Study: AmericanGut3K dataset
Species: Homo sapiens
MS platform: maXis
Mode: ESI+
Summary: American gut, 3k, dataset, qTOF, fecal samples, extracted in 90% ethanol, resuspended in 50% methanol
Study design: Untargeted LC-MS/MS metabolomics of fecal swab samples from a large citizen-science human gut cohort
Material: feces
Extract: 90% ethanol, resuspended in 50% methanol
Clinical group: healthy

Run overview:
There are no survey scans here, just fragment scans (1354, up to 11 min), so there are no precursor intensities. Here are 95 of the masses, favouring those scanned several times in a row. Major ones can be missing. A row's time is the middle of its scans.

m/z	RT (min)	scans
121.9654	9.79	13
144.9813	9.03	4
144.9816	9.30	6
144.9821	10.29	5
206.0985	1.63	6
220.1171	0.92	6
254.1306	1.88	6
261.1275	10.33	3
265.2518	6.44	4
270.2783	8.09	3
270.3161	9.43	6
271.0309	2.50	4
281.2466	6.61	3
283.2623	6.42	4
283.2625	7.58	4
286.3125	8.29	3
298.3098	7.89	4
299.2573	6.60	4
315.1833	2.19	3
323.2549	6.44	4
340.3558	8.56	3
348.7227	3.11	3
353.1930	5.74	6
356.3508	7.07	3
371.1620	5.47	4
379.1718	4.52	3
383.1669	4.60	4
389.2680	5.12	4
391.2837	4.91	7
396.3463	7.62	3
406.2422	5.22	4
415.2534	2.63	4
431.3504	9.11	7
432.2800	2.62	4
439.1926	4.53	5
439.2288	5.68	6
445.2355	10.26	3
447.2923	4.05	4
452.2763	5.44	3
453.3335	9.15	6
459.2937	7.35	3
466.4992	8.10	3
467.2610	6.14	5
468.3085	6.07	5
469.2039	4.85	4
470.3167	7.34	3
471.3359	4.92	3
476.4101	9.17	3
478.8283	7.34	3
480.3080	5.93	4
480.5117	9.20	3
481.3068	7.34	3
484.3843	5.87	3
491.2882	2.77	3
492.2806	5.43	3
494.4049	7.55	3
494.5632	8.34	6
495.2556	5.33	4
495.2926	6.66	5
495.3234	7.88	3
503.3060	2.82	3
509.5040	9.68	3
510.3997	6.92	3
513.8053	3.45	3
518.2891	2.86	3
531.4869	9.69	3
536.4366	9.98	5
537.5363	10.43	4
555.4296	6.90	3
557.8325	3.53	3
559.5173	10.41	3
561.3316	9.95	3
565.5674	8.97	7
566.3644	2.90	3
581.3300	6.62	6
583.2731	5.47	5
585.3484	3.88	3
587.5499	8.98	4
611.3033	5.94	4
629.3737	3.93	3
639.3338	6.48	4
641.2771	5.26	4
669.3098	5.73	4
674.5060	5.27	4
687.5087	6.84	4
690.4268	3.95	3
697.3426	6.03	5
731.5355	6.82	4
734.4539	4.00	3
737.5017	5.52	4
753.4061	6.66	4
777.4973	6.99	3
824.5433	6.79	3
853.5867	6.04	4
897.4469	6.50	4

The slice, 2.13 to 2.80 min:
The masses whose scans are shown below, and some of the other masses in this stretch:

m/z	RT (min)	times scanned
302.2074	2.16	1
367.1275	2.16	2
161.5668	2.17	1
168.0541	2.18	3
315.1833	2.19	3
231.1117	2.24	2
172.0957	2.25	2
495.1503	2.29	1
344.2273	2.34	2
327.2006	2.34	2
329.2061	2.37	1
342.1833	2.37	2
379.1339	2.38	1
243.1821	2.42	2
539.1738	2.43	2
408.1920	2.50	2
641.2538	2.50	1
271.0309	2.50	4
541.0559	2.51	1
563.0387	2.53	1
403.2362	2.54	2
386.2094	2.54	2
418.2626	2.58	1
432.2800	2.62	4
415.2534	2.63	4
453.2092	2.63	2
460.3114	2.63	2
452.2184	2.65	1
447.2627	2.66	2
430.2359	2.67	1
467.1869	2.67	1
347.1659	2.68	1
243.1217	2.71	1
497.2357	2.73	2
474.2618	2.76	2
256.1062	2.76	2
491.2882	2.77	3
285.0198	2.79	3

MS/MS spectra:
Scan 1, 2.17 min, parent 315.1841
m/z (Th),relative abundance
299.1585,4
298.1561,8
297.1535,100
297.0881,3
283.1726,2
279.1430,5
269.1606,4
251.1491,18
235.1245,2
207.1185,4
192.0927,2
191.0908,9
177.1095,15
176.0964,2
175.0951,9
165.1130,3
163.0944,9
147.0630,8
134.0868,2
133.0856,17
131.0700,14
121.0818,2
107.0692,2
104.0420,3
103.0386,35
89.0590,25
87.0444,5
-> Reads as magnesium adduct ion (MgC15H31O3S+).

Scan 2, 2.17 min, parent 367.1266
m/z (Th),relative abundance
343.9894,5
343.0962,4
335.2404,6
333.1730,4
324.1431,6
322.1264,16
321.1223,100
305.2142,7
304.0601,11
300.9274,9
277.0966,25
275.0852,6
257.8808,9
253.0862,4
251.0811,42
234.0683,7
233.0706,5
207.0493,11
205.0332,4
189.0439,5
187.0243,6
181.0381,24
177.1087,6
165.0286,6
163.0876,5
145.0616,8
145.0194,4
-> Likely formula C20H18N2O5 ([M+H]+, ion C20H19N2O5+). This scan alone may not settle the call.
Peak assignments:
  321.1223 C19H17N2O3+ (loss of CH2O2)
  304.0601 C18H10NO4+
  277.0966 C17H13N2O2+ (loss of C3H6O3)
  251.0811 C15H11N2O2+
  233.0706 C15H9N2O+
  165.0286 C7H5N2O3+

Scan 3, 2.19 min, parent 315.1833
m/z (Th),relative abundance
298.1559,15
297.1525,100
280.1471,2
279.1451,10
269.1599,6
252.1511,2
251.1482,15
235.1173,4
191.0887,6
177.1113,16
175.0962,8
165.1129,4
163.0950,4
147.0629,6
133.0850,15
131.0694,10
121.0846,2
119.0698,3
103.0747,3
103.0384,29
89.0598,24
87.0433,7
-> Reads as magnesium adduct ion (MgC15H31O3S+).

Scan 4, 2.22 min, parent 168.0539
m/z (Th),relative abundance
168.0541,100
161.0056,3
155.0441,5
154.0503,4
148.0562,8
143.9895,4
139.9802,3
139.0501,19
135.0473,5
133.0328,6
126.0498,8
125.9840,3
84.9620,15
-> Fragments with one fitting formula: 155.0441 C6H7N2O3+, 154.0503 C7H8NO3+.

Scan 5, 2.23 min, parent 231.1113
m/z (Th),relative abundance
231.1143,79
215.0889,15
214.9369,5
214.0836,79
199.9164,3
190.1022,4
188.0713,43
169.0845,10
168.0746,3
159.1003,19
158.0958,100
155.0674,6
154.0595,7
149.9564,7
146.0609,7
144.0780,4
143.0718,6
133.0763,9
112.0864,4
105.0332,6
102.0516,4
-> Precursor loses NH3 to 214.0836. Fragments with one fitting formula: 158.0958 C11H12N+.

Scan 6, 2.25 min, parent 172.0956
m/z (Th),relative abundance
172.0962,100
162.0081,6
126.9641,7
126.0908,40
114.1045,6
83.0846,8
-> Likely formula C8H13NO3 ([M+H]+, ion C8H14NO3+). Class: Carboxylic acids and derivatives. This scan alone may not settle the call.
Peak assignments:
  172.0962 C8H14NO3+ precursor
  126.0908 C7H12NO+ (loss of CH2O2)
  83.0846 C6H11+ (loss of C2H3NO3)

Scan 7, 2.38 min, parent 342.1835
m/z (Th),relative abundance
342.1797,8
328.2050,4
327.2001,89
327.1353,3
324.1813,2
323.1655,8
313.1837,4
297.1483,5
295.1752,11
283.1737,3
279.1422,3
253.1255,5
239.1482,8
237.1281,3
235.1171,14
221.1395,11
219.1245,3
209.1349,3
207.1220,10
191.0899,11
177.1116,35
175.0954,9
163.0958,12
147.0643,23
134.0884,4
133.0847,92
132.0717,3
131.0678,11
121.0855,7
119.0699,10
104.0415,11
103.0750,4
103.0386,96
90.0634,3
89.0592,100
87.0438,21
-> Reads as magnesium adduct ion (MgC18H28N3S+).

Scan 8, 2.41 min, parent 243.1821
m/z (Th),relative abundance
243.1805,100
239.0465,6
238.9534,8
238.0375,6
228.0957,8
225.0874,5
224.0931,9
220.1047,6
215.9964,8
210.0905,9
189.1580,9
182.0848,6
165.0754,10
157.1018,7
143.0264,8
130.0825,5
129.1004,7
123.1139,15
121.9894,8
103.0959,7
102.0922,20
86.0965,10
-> Fragments with one fitting formula: 102.0922 C5H12NO+, 86.0965 C5H12N+.

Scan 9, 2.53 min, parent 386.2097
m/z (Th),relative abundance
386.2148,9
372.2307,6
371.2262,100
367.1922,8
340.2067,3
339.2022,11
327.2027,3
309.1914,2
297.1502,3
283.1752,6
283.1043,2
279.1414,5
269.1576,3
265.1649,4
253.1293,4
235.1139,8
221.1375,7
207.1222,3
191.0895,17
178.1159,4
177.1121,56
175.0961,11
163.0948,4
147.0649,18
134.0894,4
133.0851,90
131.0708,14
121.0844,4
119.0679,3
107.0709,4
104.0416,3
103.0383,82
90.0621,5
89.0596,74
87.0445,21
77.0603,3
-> Reads as magnesium adduct ion (MgC13H34N2O9+).

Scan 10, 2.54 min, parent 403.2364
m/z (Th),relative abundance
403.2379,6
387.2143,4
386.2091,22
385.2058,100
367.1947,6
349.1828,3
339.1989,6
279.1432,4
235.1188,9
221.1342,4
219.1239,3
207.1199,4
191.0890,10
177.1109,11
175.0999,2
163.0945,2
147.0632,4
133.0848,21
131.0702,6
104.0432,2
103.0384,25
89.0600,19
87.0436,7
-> Reads as magnesium adduct ion (MgC14H36N4O6Na+).

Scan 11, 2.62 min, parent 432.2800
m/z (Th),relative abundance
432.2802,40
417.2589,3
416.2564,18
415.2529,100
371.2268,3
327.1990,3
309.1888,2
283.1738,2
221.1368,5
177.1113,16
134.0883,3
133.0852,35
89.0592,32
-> Likely Nonaethylene glycol, OCCOCCOCCOCCOCCOCCOCCOCCOCCO (C18H38O10, [M+NH4]+).
Ranked candidates for C18H38O10 [M+NH4]+:
  0.87 Nonaethylene glycol, OCCOCCOCCOCCOCCOCCOCCOCCOCCO
  0.13 something else
Peak assignments:
  432.2802 C18H42NO10+ precursor
  415.2529 C18H39O10+ (loss of NH3)
  221.1368 C10H21O5+ from *CCOCCOCCOCCOCCO
  177.1113 C8H17O4+ from *CCOCCOCCOCCO
  133.0852 C6H13O3+ from *CCOCCOCCO
  89.0592 C4H9O2+ from *CCOCCO

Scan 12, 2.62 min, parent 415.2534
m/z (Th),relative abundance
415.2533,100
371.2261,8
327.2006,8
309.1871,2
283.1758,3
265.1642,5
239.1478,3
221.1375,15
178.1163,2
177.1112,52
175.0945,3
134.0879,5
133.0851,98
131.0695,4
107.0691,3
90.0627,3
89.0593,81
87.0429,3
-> Appears at about the same time as scan 11, and together they fit one molecule, C18H38O10, as [M+NH4]+ there and [M+H]+ here. Neutral formula C18H38O10 ([M+H]+); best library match Nonaethylene glycol, SMILES OCCOCCOCCOCCOCCOCCOCCOCCOCCO. Class: Organooxygen compounds.
Peak assignments:
  415.2533 C18H39O10+ precursor
  371.2261 C16H35O9+ (loss of C2H4O)
  327.2006 C14H31O8+ from *OCCOCCOCCOCCOCCOCCOCCO
  283.1758 C12H27O7+ from *OCCOCCOCCOCCOCCOCCO
  265.1642 C12H25O6+ from *CCOCCOCCOCCOCCOCCO
  239.1478 C10H23O6+ from *OCCOCCOCCOCCOCCO
  221.1375 C10H21O5+ from *CCOCCOCCOCCOCCO
  177.1112 C8H17O4+ from *CCOCCOCCOCCO
  133.0851 C6H13O3+ from *CCOCCOCCO
  131.0695 C6H11O3+
  107.0691 C4H11O3+ from *OCCOCCO
  89.0593 C4H9O2+ from *CCOCCO
  87.0429 C4H7O2+

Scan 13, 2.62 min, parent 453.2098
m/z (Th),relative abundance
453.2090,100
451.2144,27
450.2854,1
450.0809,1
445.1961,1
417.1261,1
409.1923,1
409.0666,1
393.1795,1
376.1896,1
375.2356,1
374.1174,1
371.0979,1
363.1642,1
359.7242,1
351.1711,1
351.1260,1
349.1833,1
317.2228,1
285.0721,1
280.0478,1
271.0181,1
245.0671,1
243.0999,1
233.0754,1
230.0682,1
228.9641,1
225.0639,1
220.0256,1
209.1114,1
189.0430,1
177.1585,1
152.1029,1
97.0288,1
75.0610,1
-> Elutes with scan 11, and together they fit one molecule, C18H38O10, as [M+NH4]+ there and [M+K]+ here. That would make the ion C18H38KO10+.

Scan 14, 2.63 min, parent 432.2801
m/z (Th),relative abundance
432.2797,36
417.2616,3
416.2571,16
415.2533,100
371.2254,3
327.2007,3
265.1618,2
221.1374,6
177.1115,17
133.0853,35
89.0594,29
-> Likely Nonaethylene glycol, OCCOCCOCCOCCOCCOCCOCCOCCOCCO (C18H38O10, [M+NH4]+). Class: Organooxygen compounds.
Ranked candidates for C18H38O10 [M+NH4]+:
  0.87 Nonaethylene glycol, OCCOCCOCCOCCOCCOCCOCCOCCOCCO
  0.13 something else
Peak assignments:
  432.2797 C18H42NO10+ precursor
  415.2533 C18H39O10+ (loss of NH3)
  221.1374 C10H21O5+ from *CCOCCOCCOCCOCCO
  177.1115 C8H17O4+ from *CCOCCOCCOCCO
  133.0853 C6H13O3+ from *CCOCCOCCO
  89.0594 C4H9O2+ from *CCOCCO

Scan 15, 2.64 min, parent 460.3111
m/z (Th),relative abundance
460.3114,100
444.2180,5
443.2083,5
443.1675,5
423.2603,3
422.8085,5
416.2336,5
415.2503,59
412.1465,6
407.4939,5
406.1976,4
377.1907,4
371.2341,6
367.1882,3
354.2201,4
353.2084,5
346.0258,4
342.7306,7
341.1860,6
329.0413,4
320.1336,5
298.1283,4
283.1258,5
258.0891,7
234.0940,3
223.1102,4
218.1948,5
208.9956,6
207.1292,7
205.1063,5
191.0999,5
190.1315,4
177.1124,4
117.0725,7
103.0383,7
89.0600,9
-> Likely formula C20H42O10 ([M+NH4]+, ion C20H46NO10+). Class: Organooxygen compounds. This scan alone may not settle the call.
Ranked candidates for C20H42O10 [M+NH4]+:
  0.39 PEG-10EO, CCOCCOCCOCCOCCOCCOCCOCCOCCOCCO
  0.61 something else
Peak assignments:
  460.3114 C20H46NO10+ precursor
  415.2503 C18H39O10+ (loss of C2H7N)
  223.1102 C16H15O+
  205.1063 C9H17O5+
  177.1124 C8H17O4+
  103.0383 C4H7O3+
  89.0600 C4H9O2+

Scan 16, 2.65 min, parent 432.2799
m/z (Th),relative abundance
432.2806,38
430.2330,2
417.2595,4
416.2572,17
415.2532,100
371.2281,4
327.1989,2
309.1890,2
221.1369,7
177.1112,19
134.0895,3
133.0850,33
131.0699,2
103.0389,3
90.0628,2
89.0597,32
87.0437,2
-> Likely Nonaethylene glycol, OCCOCCOCCOCCOCCOCCOCCOCCOCCO (C18H38O10, [M+NH4]+). Class: Organooxygen compounds.
Ranked candidates for C18H38O10 [M+NH4]+:
  0.87 Nonaethylene glycol, OCCOCCOCCOCCOCCOCCOCCOCCOCCO
  0.13 something else
Peak assignments:
  432.2806 C18H42NO10+ precursor
  415.2532 C18H39O10+ (loss of NH3)
  221.1369 C10H21O5+ from *CCOCCOCCOCCOCCO
  177.1112 C8H17O4+ from *CCOCCOCCOCCO
  133.0850 C6H13O3+ from *CCOCCOCCO
  89.0597 C4H9O2+ from *CCOCCO

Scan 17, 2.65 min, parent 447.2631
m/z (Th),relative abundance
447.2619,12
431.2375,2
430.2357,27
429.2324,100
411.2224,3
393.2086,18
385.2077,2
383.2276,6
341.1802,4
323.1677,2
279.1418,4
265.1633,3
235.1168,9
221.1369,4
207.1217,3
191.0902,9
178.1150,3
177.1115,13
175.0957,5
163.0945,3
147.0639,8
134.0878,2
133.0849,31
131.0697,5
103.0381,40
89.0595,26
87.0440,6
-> Fragments with one fitting formula: 103.0381 C4H7O3+, 89.0595 C4H9O2+, 87.0440 C4H7O2+.

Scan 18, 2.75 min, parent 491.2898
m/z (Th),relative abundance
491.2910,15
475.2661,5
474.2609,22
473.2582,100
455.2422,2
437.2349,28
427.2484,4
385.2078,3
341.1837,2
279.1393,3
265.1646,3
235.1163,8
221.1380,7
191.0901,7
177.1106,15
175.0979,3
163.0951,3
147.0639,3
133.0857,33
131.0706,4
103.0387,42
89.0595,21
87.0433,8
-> Tentative composition C28H44O5P+. This spectrum alone may not be enough to confirm it.

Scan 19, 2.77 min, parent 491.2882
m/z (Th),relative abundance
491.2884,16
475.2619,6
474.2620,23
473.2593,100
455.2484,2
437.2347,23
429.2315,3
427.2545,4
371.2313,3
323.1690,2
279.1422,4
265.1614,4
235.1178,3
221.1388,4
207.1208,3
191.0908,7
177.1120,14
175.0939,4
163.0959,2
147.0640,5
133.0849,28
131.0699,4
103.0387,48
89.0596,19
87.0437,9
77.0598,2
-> Tentative composition C28H44O5P+. This spectrum alone may not be enough to confirm it.

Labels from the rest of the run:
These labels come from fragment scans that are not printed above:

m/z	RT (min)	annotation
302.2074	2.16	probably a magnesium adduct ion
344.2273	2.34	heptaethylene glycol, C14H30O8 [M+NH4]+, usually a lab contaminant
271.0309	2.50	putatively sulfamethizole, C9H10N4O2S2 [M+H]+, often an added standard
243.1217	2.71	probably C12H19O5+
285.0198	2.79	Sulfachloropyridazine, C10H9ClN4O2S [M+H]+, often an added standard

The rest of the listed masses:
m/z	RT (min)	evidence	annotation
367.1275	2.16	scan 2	probably C20H18N2O5 [M+H]+
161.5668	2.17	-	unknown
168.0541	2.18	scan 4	unknown
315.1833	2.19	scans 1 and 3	probably a magnesium adduct ion
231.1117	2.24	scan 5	unknown
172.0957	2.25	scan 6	probably C8H13NO3 [M+H]+
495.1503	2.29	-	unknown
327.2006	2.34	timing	probably [M+H]+ of the molecule that gives 344.2273 (heptaethylene glycol), usually a lab contaminant
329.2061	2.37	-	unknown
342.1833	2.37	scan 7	probably a magnesium adduct ion, in a PEG-type series, so probably a contaminant
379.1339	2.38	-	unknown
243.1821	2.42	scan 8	unknown
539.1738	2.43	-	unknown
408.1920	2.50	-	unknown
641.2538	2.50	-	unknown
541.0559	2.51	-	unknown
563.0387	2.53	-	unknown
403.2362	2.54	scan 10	probably a magnesium adduct ion
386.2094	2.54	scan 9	probably a magnesium adduct ion, in a PEG-type series, so probably a contaminant
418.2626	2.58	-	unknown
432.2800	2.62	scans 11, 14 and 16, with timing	probably [M+NH4]+ of the molecule that gives 415.2534 (putatively Nonaethylene glycol), usually a lab contaminant
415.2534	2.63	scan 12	putatively Nonaethylene glycol, C18H38O10 [M+H]+, usually a lab contaminant
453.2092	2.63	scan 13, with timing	probably [M+K]+ of the molecule that gives 415.2534 (putatively Nonaethylene glycol), usually a lab contaminant
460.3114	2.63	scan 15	probably C20H42O10 [M+NH4]+
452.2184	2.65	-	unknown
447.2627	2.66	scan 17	unknown
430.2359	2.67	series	probably a PEG-type polymer or detergent, one of a series with steps of C2H4O
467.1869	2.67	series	probably a PEG-type polymer or detergent, one of a series with steps of C2H4O
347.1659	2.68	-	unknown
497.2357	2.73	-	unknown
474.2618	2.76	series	probably a PEG-type polymer or detergent, one of a series with steps of C2H4O
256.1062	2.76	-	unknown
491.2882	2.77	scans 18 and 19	tentatively C28H44O5P+

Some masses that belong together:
- At 2.34 min, 2 masses probably come from one molecule, heptaethylene glycol (C14H30O8), usually a lab contaminant: 344.2273 [M+NH4]+ and 327.2006 [M+H]+.
- At 2.63 min, 3 masses probably come from one molecule, putatively Nonaethylene glycol (C18H38O10), usually a lab contaminant: 415.2534 [M+H]+, 432.2800 [M+NH4]+ and 453.2092 [M+K]+.